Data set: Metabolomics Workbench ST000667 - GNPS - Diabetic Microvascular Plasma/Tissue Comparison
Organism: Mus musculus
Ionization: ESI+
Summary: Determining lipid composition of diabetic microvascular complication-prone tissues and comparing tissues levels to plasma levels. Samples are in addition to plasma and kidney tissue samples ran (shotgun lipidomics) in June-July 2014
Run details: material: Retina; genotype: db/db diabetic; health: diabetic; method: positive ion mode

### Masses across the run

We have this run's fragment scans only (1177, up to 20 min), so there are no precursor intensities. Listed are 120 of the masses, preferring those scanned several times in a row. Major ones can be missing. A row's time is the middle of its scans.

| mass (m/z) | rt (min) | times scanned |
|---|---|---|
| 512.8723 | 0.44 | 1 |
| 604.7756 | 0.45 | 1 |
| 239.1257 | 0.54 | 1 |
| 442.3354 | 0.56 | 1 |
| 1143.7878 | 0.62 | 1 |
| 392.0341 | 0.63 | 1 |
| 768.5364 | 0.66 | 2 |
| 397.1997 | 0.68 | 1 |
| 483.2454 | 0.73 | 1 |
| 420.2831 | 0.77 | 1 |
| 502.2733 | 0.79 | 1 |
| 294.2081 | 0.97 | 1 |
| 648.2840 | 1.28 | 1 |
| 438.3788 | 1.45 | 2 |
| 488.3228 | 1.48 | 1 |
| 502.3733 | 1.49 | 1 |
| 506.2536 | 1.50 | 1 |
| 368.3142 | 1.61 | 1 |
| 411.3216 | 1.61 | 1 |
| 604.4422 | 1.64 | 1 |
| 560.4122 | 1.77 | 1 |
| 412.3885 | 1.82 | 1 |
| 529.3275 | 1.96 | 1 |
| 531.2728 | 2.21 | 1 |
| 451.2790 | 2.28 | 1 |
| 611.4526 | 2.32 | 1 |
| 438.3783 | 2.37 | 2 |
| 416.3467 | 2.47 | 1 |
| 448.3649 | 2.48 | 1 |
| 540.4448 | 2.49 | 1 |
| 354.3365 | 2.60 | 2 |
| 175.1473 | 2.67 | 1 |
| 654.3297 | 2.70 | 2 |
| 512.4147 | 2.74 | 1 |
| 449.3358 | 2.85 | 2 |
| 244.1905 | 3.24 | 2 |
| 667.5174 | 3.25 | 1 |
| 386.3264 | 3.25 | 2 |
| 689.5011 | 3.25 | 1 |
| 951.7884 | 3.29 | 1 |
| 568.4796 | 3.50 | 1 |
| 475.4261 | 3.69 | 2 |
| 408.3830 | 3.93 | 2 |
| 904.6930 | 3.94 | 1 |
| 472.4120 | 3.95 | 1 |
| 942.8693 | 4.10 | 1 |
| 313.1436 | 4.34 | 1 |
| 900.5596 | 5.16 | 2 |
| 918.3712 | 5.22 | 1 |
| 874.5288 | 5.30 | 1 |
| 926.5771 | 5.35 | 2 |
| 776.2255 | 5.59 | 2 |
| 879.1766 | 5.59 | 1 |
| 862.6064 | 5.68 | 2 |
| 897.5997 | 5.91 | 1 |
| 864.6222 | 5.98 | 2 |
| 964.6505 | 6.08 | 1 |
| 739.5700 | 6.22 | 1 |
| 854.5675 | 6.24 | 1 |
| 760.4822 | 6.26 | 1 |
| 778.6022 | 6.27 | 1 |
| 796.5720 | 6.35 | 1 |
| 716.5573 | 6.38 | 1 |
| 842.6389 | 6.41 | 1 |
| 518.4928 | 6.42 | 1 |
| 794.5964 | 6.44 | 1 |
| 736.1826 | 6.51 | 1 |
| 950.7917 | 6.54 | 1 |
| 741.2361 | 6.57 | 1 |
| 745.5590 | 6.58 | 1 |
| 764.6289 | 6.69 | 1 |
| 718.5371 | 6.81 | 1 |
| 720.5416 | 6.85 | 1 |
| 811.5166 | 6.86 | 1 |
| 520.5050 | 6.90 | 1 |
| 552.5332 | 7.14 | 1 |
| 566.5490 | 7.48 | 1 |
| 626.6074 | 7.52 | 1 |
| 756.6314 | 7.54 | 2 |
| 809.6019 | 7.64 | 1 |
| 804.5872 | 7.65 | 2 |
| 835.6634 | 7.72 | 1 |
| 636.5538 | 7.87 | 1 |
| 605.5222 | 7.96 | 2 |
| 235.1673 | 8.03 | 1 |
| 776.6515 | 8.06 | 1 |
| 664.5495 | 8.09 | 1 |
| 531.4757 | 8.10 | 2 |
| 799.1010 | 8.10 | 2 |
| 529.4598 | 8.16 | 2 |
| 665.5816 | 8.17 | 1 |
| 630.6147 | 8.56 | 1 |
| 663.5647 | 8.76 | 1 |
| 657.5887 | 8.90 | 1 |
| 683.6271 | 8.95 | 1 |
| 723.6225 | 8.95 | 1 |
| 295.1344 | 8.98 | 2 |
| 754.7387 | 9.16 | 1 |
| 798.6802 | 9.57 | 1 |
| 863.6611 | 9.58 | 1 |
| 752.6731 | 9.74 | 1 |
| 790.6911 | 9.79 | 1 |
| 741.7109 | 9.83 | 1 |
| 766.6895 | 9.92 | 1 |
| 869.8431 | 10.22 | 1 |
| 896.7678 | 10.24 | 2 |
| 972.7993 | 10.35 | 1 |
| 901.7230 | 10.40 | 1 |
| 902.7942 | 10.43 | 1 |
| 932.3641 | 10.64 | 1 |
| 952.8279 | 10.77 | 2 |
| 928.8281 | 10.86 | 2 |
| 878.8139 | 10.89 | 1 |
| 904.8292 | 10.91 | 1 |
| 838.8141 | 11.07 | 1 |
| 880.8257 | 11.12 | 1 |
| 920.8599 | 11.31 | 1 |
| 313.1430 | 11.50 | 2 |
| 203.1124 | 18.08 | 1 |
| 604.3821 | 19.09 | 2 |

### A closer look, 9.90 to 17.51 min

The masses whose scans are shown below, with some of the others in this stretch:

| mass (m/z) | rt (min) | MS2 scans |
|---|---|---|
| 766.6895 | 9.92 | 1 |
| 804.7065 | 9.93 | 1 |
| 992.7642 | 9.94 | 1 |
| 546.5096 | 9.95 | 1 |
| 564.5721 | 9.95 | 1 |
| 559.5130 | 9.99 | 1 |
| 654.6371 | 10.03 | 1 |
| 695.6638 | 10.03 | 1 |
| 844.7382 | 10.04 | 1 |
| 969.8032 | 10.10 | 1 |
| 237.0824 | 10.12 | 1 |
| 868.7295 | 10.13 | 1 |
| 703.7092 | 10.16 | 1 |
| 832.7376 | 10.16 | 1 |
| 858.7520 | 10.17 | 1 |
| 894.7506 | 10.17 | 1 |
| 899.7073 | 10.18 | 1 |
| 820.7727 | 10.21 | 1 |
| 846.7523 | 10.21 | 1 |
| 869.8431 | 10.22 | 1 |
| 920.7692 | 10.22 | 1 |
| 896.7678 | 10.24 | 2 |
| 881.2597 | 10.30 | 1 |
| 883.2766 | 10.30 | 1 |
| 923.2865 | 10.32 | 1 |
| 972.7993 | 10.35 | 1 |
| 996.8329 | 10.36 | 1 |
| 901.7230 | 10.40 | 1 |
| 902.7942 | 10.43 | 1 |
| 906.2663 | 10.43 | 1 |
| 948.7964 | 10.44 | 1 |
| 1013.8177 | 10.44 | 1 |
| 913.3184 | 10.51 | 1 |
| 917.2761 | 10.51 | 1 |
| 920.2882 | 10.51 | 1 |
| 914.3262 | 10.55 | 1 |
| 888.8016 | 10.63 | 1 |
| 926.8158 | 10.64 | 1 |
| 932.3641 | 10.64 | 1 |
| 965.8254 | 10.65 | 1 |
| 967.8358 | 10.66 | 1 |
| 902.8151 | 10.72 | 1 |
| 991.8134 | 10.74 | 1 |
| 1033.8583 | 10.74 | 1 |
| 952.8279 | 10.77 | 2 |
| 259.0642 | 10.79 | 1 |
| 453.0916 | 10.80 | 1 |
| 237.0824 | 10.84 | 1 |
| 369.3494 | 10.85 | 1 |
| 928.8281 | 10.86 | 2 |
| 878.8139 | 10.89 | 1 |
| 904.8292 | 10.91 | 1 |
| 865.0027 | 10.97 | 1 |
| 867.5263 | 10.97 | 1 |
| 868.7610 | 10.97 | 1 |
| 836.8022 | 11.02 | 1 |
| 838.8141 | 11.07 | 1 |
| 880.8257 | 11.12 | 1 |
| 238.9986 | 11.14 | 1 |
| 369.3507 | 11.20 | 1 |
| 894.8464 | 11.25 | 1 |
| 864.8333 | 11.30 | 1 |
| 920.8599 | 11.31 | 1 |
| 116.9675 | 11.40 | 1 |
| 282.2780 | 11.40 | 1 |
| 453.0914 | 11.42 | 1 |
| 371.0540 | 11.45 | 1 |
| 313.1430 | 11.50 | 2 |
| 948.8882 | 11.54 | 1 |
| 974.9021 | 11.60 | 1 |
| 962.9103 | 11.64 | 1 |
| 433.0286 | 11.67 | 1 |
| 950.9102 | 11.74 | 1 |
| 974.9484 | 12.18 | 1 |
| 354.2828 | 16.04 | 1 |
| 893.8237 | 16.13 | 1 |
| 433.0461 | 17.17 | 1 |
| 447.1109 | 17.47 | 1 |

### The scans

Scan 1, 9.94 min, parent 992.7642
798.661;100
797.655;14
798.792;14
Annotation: Tentative composition C65H102NO6+.
Assigned peaks:
- 797.655 C58H85O+
- 798.661 C50H88NO6+

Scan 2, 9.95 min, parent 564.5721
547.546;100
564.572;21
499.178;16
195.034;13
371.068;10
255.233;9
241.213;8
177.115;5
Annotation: Ranked ion formulas (unconfirmed): C37H74NO2+ 0.63. Losses from the precursor: NH3 to 547.546.

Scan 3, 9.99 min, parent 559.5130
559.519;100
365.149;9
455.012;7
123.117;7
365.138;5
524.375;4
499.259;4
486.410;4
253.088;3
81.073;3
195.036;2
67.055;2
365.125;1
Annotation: By mass alone: 123.117 C9H15+, 67.055 C5H7+.

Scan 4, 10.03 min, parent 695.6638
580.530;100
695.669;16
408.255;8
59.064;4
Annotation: Ranked ion formulas (unconfirmed): C43H87N2O4+ 0.69.

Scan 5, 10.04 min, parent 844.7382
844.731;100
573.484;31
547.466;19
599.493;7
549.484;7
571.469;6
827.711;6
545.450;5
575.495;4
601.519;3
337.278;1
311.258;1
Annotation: Precursor ion composition C53H98NO6+; no structure assigned.
Assigned peaks:
- 311.258 C19H35O3+
- 571.469 C37H63O4+
- 599.493 C38H65NO4+•
- 601.519 C39H69O4+
- 827.711 C53H95O6+ (NH3 lost)
- 844.731 C53H98NO6+ (precursor)

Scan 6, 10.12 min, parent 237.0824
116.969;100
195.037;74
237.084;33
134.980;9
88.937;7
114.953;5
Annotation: Likely inorganic or metal-containing ion.

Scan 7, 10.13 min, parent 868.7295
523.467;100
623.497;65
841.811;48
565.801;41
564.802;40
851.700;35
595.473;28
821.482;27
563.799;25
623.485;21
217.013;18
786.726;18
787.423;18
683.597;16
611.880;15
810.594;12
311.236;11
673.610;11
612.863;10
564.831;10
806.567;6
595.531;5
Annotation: Tentative composition C53H99NNaO6+. This ion alone may not settle the call.

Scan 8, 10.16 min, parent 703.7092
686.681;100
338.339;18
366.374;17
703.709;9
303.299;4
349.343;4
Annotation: Ranked ion formulas (unconfirmed): C46H91N2O2+ 0.77. Assuming C46H91N2O2+: fragments: 686.681 C46H88NO2+, 366.374 C24H48NO+, 303.299 C17H39N2O2+.

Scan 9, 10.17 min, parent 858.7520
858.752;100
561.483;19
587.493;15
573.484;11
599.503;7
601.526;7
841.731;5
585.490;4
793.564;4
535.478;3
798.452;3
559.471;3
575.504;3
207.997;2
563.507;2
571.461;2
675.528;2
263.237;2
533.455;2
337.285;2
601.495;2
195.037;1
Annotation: The ion is C54H100NO6+. Likely class: Glycerolipids.
Assigned peaks:
- 263.237 C18H31O+
- 533.455 C34H61O4+
- 559.471 C36H63O4+
- 571.461 C36H61NO4+•
- 575.504 C37H67O4+
- 585.490 C38H65O4+
- 587.493 C37H65NO4+•
- 599.503 C39H67O4+
- 841.731 C54H97O6+ (NH3 lost)
- 858.752 C54H100NO6+ (precursor)

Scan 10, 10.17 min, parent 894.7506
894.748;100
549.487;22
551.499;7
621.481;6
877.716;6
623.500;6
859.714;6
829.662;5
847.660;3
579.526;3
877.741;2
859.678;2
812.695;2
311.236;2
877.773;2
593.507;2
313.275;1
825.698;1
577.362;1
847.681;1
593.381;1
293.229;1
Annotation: Ion C57H100NO6+, likely [M+NH4]+ of C57H96O6; structure open.
Assigned peaks:
- 311.236 C22H31O+
- 313.275 C19H37O3+
- 549.487 C35H65O4+
- 623.500 C41H67O4+
- 812.695 C55H90NO3+
- 825.698 C53H93O6+ (C4H7N lost)
- 859.714 C57H95O5+ (H2O + NH3 lost)
- 894.748 C57H100NO6+ (precursor)

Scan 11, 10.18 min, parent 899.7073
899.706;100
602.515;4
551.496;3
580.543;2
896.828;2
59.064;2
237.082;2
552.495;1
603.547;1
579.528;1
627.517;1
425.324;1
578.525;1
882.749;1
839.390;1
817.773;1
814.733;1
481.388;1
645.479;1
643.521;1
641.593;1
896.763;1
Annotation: Comes out with scan 10, and together they fit one molecule, C57H96O6, as [M+NH4]+ there and [M+Na]+ here. The ion is then C57H96NaO6+.

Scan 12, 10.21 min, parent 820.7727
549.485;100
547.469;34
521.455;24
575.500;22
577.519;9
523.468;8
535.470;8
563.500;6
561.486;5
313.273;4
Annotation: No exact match. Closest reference: TG O-48:2 ([M+NH4]+ 806.7596), shifted by +14.0157 (+CH2). (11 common, 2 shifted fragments) Ion C52H102NO5+, neutral C52H98O5. The link is tentative.
Assigned peaks:
- 313.273 C19H37O3+
- 521.455 C33H61O4+
- 535.470 C34H63O4+
- 549.485 C35H65O4+
- 563.500 C36H67O4+
- 577.519 C37H69O4+

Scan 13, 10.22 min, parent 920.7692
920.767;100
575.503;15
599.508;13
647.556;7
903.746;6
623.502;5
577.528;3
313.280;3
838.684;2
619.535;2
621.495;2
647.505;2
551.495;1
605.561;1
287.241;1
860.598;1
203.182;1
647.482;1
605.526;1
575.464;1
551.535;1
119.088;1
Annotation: The ion is C59H102NO6+. Likely class: Glycerolipids.
Assigned peaks:
- 575.464 C36H63O5+
- 575.503 C37H67O4+
- 599.508 C42H65NO+•
- 619.535 C42H69NO2+•
- 621.495 C37H67NO6+•
- 623.502 C41H67O4+
- 647.505 C43H67O4+
- 838.684 C57H90O4+•
- 903.746 C59H99O6+ (NH3 lost)
- 920.767 C59H102NO6+ (precursor)

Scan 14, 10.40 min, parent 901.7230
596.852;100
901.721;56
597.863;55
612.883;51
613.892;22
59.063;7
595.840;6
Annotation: The ion is C57H98NaO6+. This ion alone may not settle the call.

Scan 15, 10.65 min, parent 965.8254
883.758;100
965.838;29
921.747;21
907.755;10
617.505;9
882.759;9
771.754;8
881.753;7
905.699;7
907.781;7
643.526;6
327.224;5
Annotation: Tentative composition C61H109N2O6+. This ion alone may not settle the call.
Assigned peaks:
- 643.526 C41H71O5+
- 881.753 C59H97N2O3+
- 883.758 C60H99O4+
- 907.755 C57H99N2O6+ (C4H10 lost)
- 965.838 C61H109N2O6+ (precursor)

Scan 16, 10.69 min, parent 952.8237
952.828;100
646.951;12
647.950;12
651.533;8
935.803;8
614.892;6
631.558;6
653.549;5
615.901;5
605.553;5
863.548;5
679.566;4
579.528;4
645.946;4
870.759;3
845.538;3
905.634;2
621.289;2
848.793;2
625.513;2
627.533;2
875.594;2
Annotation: The ion is C61H110NO6+.

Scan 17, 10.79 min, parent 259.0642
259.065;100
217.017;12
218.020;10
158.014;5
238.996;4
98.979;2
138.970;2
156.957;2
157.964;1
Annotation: Probably not a sample metabolite as such: iron adduct ion, FeC13H17NO+.

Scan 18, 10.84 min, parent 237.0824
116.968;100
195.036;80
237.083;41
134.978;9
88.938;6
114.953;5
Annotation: Likely inorganic or metal-containing ion.

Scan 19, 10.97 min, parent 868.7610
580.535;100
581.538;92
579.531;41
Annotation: Tentative composition C53H103O8+. The selected precursor is its M+1 isotope peak.

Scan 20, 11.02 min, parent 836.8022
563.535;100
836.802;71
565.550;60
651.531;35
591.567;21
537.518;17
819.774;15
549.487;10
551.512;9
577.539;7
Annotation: The ion is C53H106NO5+. This scan alone may not settle the call.

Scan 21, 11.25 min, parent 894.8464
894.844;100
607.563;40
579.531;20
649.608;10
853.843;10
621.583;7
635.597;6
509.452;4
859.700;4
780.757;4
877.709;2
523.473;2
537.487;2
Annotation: The ion is C56H112NO6+. Likely class: Glycerolipids.
Assigned peaks:
- 523.473 C33H63O4+
- 537.487 C34H65O4+
- 607.563 C39H75O4+
- 621.583 C40H77O4+
- 635.597 C41H79O4+
- 780.757 C53H98NO2+
- 894.844 C56H112NO6+ (precursor)

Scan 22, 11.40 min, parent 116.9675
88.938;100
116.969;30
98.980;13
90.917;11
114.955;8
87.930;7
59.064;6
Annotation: Likely inorganic or metal-containing ion.

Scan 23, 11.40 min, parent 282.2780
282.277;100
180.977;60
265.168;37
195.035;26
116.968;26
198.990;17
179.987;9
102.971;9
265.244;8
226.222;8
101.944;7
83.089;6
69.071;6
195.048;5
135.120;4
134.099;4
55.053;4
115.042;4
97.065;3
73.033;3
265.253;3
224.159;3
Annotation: By mass alone: 97.065 C6H9O+, 55.053 C4H7+.

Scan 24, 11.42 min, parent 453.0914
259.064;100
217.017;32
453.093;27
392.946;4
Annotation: Ranked ion formulas (unconfirmed): C17H22N2NaO9S+ 0.11.

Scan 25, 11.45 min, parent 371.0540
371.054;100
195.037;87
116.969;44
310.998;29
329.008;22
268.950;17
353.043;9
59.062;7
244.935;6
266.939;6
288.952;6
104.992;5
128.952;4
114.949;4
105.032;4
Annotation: Likely metal adduct ion.

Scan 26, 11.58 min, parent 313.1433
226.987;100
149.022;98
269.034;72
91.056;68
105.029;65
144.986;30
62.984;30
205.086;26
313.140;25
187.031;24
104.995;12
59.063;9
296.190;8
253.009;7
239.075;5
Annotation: Tentative composition C19H21O4+. This scan alone may not settle the call. Much of the strong signal is not assigned to this ion.

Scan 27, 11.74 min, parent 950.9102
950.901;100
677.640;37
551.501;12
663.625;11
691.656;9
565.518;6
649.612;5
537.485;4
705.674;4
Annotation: triacylglycerol; TG 57:0; C60H116O6; [M+NH4]+.
Assigned peaks:
- 537.485 C34H65O4+
- 551.501 C35H67O4+
- 565.518 C36H69O4+
- 649.612 C42H81O4+
- 663.625 C43H83O4+
- 677.640 C44H85O4+
- 691.656 C45H87O4+
- 705.674 C46H89O4+
- 950.901 C60H120NO6+ (precursor)

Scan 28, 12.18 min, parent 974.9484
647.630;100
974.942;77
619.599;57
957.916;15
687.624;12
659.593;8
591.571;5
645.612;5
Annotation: Tentative composition C63H124NO5+.
Assigned peaks:
- 591.571 C39H75O3+
- 619.599 C41H79O3+
- 647.630 C43H83O3+
- 957.916 C63H121O5+ (NH3 lost)
- 974.942 C63H124NO5+ (precursor)

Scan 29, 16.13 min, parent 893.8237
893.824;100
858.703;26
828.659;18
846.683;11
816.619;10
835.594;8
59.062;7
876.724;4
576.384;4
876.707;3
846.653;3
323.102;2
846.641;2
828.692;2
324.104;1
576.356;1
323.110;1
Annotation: Tentative composition C55H109N2O6+. This ion alone may not settle the call.

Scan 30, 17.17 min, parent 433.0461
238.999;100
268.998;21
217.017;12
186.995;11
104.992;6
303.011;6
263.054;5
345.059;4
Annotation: Ranked ion formulas (unconfirmed): C14H17N4O8S2+ 0.17; C17H18KN2O7S+ 0.12; C16H18ClN2O8S+ 0.11.

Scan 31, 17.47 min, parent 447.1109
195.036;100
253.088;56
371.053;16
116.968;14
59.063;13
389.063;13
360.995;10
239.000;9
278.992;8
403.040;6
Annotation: Ranked ion formulas (unconfirmed): C21H18F3N4O2S+ 0.19.

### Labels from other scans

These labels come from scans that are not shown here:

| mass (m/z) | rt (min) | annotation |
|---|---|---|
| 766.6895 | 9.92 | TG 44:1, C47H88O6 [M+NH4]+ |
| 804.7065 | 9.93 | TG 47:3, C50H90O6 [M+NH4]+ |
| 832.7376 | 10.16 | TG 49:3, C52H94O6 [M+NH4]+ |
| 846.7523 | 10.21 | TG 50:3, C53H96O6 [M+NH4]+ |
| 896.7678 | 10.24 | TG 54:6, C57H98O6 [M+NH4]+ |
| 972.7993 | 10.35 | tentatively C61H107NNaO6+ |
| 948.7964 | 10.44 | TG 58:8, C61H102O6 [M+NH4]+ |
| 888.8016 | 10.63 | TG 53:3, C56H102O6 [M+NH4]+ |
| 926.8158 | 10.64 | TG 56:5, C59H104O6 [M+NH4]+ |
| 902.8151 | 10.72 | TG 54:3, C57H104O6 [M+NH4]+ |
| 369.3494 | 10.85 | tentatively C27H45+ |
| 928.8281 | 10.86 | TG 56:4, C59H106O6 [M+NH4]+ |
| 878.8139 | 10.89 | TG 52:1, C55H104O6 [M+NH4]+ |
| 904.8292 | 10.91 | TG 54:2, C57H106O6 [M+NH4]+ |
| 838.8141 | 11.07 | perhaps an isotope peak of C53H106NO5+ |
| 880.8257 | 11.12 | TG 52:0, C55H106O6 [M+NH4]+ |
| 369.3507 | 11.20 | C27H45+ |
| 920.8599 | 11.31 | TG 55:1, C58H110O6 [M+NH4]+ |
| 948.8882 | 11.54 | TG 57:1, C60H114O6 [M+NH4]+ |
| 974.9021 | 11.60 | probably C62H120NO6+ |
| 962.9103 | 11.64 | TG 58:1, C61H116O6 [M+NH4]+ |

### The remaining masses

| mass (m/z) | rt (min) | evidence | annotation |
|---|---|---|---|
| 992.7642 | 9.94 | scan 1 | tentatively C65H102NO6+ |
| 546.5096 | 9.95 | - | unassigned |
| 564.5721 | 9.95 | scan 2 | unassigned |
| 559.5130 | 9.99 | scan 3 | unassigned |
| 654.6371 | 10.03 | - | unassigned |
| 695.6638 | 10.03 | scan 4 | unassigned |
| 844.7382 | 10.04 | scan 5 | C53H98NO6+ |
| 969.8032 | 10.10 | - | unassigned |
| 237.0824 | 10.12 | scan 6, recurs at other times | probably an inorganic or metal-containing ion (perhaps background, or a peak's tail) |
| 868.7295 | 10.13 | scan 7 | tentatively C53H99NNaO6+ |
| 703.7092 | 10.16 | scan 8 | unassigned |
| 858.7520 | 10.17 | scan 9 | C54H100NO6+ |
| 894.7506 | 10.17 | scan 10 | probably C57H96O6 [M+NH4]+ |
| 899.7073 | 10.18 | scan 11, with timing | probably [M+Na]+ of the molecule that gives 894.7506 (C57H96O6) |
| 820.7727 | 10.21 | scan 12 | probably C52H98O5 [M+NH4]+ |
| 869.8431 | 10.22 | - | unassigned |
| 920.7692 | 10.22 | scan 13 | C59H102NO6+ |
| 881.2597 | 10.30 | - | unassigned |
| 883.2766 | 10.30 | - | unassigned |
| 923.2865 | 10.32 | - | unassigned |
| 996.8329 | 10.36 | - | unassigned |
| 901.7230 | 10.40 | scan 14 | probably C57H98NaO6+ |
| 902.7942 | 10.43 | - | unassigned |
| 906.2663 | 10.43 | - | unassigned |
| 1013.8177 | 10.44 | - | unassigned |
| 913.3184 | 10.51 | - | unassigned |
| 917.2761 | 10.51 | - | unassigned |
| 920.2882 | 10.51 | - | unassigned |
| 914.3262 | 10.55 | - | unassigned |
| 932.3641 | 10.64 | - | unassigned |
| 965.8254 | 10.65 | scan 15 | tentatively C61H109N2O6+ |
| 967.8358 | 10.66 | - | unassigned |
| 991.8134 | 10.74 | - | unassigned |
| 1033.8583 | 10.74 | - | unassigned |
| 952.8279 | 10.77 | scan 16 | probably C61H110NO6+ |
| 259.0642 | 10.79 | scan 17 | probably an iron adduct ion |
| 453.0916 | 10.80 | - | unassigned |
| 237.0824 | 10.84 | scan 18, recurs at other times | probably an inorganic or metal-containing ion (perhaps background, or a peak's tail) |
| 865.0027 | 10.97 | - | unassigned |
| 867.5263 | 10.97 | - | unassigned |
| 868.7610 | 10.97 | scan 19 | perhaps an isotope peak of C53H103O8+ |
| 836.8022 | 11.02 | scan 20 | probably C53H106NO5+ |
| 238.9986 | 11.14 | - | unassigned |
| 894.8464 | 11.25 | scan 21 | C56H112NO6+ |
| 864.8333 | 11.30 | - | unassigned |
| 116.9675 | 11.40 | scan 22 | probably an inorganic or metal-containing ion |
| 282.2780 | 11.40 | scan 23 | unassigned |
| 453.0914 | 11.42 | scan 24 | unassigned |
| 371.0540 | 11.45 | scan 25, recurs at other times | probably a metal adduct ion (perhaps background, or a peak's tail) |
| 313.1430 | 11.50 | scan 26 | tentatively C19H21O4+ (the spectrum may be mixed) |
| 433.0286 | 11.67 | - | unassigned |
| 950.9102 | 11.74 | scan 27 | TG 57:0, C60H116O6 [M+NH4]+ |
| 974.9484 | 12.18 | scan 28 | tentatively C63H124NO5+ |
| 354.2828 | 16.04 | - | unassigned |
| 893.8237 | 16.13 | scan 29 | tentatively C55H109N2O6+ |
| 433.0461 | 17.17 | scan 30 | unassigned |
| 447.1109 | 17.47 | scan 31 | unassigned |

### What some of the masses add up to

- At 10.17 min, 2 masses probably come from one molecule, C57H96O6: 894.7506 [M+NH4]+ and 899.7073 [M+Na]+.